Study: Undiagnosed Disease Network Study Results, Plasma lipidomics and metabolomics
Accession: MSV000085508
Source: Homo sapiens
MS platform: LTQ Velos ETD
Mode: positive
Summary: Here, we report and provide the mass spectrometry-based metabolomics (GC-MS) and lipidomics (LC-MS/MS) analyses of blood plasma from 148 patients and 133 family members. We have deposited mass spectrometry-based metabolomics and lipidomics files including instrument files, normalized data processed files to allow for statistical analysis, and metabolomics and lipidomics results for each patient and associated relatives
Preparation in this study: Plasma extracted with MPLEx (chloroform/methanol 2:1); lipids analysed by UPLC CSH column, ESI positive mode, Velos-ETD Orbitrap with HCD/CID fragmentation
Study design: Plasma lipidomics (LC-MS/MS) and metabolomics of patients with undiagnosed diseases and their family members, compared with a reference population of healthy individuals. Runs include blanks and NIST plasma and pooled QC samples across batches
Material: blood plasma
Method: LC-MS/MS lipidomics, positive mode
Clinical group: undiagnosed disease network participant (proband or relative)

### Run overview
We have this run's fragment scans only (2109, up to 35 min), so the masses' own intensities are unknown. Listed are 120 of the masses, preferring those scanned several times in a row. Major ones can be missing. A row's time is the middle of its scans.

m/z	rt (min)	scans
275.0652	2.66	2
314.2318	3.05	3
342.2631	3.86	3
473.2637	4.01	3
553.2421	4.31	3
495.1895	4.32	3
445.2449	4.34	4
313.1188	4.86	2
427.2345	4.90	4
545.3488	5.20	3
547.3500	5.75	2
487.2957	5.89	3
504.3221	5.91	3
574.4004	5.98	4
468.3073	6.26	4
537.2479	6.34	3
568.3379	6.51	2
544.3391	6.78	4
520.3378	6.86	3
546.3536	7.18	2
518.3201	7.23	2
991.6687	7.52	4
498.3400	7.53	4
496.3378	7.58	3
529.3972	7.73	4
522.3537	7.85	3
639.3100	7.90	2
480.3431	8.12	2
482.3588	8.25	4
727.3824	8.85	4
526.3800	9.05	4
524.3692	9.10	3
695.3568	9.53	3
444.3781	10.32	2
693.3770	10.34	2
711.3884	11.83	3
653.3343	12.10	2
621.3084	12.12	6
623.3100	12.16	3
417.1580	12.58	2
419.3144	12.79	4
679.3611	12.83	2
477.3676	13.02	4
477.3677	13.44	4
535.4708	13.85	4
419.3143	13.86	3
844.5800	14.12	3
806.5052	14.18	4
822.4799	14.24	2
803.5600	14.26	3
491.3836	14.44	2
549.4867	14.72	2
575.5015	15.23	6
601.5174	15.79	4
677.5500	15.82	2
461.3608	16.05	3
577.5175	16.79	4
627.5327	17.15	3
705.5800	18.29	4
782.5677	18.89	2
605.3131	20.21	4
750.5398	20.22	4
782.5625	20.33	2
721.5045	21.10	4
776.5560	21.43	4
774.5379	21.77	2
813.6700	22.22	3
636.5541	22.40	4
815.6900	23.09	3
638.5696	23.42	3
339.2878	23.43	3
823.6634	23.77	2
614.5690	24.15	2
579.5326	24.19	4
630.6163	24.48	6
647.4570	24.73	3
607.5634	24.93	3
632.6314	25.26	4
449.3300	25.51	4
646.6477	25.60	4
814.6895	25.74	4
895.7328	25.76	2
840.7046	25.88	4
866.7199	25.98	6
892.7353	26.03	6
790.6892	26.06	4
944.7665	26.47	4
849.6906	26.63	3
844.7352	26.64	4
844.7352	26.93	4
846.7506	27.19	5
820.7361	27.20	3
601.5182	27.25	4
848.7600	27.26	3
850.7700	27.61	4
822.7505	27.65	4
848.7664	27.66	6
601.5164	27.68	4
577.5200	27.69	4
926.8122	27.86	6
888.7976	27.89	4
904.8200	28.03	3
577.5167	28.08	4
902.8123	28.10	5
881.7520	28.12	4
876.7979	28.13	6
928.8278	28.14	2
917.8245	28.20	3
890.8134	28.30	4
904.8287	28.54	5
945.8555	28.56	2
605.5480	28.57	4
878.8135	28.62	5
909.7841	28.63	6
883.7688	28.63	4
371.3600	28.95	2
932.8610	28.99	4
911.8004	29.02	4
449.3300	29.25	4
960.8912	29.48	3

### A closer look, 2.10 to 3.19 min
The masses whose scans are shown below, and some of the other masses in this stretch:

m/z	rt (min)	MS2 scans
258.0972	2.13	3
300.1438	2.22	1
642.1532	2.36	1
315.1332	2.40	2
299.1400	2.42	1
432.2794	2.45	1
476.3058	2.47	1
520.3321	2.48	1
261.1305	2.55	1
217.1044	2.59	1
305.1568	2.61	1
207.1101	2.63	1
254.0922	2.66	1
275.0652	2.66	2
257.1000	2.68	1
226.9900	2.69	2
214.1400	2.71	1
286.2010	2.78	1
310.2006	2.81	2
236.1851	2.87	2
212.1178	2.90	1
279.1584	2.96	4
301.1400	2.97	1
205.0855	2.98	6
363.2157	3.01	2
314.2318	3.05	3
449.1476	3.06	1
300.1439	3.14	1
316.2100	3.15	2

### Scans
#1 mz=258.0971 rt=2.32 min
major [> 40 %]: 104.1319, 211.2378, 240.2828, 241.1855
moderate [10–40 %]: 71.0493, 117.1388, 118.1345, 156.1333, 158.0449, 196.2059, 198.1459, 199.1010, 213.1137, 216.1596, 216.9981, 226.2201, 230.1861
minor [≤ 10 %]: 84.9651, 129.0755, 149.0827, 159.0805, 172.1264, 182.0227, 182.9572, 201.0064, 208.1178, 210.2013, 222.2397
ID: By mass alone: 71.0493 C4H7O+.

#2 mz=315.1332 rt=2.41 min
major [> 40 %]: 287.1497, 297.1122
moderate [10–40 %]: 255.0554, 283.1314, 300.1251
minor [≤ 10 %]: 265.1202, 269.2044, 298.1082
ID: Composition C17H19N2O4+; not identified further. A better scan would help confirm this. Some main peaks are unassigned, so the spectrum may be mixed.

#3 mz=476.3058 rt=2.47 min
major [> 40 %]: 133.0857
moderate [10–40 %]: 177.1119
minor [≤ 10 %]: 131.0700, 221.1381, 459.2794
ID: Likely decaethylene glycol, OCCOCCOCCOCCOCCOCCOCCOCCOCCOCCO (C20H42O11, [M+NH4]+).
Candidates for C20H42O11 [M+NH4]+, with the chance of each: decaethylene glycol, OCCOCCOCCOCCOCCOCCOCCOCCOCCOCCO (87%); something else (13%)

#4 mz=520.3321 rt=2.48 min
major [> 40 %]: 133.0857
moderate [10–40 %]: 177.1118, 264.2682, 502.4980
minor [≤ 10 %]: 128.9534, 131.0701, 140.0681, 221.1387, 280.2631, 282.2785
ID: Likely undecaethylene glycol, OCCOCCOCCOCCOCCOCCOCCOCCOCCOCCOCCO (C22H46O12, [M+NH4]+).
Candidates for C22H46O12 [M+NH4]+, with the chance of each: undecaethylene glycol, OCCOCCOCCOCCOCCOCCOCCOCCOCCOCCOCCO (82%); something else (18%)

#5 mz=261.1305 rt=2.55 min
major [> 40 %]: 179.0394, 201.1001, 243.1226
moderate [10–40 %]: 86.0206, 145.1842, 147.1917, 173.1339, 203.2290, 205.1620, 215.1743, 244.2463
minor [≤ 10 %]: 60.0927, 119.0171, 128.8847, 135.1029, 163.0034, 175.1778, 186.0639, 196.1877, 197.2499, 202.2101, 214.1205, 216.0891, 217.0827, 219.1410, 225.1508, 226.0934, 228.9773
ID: Ion formula probably C10H22NaO6+. This ion alone may not settle the call.

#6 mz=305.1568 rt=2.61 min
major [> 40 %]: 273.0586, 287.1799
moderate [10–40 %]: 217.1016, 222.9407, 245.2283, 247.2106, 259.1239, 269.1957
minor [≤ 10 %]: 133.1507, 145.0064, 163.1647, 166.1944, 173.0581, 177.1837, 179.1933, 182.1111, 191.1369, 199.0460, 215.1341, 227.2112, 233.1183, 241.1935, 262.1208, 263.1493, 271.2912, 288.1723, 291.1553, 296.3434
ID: Ion formula probably C12H26NaO7+. This ion alone may not settle the call. Some main peaks are unassigned, so the spectrum may be mixed.

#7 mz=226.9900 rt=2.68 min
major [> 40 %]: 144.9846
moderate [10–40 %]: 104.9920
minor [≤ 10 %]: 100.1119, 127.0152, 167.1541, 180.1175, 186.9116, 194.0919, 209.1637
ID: Likely inorganic or metal-containing ion.

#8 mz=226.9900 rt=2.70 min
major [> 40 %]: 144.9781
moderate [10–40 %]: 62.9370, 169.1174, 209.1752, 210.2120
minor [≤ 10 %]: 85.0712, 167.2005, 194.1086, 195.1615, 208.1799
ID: Likely inorganic or metal-containing ion. A better scan would help confirm this.

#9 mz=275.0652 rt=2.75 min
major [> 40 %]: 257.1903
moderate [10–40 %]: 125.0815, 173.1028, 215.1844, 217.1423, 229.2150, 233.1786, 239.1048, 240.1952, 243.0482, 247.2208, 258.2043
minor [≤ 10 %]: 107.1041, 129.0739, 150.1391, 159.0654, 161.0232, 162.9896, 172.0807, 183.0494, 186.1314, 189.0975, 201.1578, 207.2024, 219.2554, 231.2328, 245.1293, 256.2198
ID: By mass alone: 125.0815 C5H9N4+.

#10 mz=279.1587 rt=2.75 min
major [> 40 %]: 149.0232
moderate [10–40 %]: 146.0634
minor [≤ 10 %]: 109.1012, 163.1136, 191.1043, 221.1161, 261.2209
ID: [M+H]+ of C16H22O4; a weak lead is Dibutyl phthalate, CCCCOC(=O)c1ccccc1C(=O)OCCCC or something close to it. Class: Benzene and substituted derivatives.
Candidates for C16H22O4 [M+H]+, with the chance of each: Dibutyl phthalate, CCCCOC(=O)c1ccccc1C(=O)OCCCC (19%); Butyl isobutyl phthalate, CCCCOC(=O)c1ccccc1C(=O)OCC(C)C (8%); Octyl hydrogen phthalate, CCCCCCCCOC(=O)c1ccccc1C(=O)O (4%); Diisobutyl phthalate, CC(C)COC(=O)c1ccccc1C(=O)OCC(C)C (3%); something else (66%)

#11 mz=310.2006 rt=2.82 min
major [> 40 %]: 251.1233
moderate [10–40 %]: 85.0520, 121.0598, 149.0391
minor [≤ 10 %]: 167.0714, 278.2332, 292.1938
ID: Ion formula probably C17H28NO4+. A better scan would help confirm this. Some main peaks are unassigned, so the spectrum may be mixed.

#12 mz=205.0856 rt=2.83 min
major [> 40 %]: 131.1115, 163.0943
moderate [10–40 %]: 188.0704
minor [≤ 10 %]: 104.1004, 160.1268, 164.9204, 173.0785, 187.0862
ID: Ion formula probably C12H13O3+. A better scan would help confirm this. Some main peaks are unassigned, so the spectrum may be mixed.

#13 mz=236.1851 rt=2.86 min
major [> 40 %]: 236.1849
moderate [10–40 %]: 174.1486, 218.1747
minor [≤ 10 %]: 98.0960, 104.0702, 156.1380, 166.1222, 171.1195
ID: Fragment formulas: 218.1747 C11H24NO3+, 174.1486 C9H20NO2+, 156.1380 C9H18NO+, 104.0702 C4H10NO2+. Likely formula C11H25NO4 ([M+H]+, ion C11H26NO4+).
Candidates for C11H25NO4 [M+H]+, with the chance of each: CC(O)CN(CC(C)O)CC(C)OCCO (38%); something else (62%)

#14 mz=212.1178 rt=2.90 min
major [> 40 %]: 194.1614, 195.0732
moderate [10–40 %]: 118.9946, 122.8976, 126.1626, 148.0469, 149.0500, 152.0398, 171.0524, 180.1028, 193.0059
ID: Ion formula probably C13H14N3+. A better scan would help confirm this. Some main peaks are unassigned, so the spectrum may be mixed.

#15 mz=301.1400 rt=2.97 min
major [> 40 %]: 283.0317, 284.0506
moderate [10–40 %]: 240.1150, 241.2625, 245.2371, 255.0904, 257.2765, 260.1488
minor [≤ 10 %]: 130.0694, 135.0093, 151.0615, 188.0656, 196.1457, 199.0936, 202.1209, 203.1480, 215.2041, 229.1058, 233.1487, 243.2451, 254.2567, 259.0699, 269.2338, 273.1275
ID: Ion formula probably C16H22NaO4+. A better scan would help confirm this.

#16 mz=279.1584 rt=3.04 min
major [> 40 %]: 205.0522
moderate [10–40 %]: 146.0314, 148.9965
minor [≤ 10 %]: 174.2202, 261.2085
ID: Composition C16H23O4+; not identified further. A better scan would help confirm this. Some main peaks are unassigned, so the spectrum may be mixed.

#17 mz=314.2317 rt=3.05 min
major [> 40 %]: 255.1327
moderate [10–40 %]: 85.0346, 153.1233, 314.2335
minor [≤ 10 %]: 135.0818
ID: Composition C17H32NO4+; not identified further. A better scan would help confirm this. Some main peaks are unassigned, so the spectrum may be mixed.

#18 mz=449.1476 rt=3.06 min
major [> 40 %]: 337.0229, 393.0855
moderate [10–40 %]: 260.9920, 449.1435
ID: Mass differences fit C4H8 to 393.0855. Ranked ion formulas (unconfirmed): C20H25N4O6S+, score 0.61. If right, neutral C20H24N4O6S, [M+H]+.

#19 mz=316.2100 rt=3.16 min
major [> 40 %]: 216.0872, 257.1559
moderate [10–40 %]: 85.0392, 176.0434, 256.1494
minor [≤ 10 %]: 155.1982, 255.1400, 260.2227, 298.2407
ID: Ion formula probably C16H30NO5+. A better scan would help confirm this. Some main peaks are unassigned, so the spectrum may be mixed.

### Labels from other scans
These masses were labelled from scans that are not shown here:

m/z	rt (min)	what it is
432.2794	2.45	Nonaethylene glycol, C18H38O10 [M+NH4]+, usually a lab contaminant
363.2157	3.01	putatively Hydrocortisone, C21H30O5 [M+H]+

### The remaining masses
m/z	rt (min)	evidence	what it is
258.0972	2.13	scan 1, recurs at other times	no label (perhaps background, or a peak's tail)
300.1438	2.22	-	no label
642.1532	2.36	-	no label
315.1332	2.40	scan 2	probably C17H19N2O4+ (the spectrum may be mixed)
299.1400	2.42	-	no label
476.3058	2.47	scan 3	likely decaethylene glycol, C20H42O11 [M+NH4]+, usually a lab contaminant
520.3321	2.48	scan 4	likely undecaethylene glycol, C22H46O12 [M+NH4]+, usually a lab contaminant
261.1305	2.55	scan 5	tentatively C10H22NaO6+
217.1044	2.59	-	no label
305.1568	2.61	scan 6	tentatively C12H26NaO7+ (the spectrum may be mixed)
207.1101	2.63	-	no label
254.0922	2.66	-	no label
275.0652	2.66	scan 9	no label
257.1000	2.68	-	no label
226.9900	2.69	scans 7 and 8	probably an inorganic or metal-containing ion
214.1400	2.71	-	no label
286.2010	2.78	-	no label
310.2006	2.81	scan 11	tentatively C17H28NO4+ (the spectrum may be mixed)
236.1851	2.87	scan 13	probably C11H25NO4 [M+H]+
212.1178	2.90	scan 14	tentatively C13H14N3+ (the spectrum may be mixed)
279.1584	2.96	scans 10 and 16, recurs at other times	tentatively Dibutyl phthalate or an isomer, C16H22O4 [M+H]+, usually a lab contaminant (perhaps background, or a peak's tail)
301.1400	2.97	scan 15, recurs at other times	tentatively C16H22NaO4+ (perhaps background, or a peak's tail)
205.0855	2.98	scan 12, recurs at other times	tentatively C12H13O3+ (the spectrum may be mixed) (perhaps background, or a peak's tail)
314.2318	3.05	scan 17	probably C17H32NO4+ (the spectrum may be mixed)
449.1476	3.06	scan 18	no label
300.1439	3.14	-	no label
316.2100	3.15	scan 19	tentatively C16H30NO5+ (the spectrum may be mixed)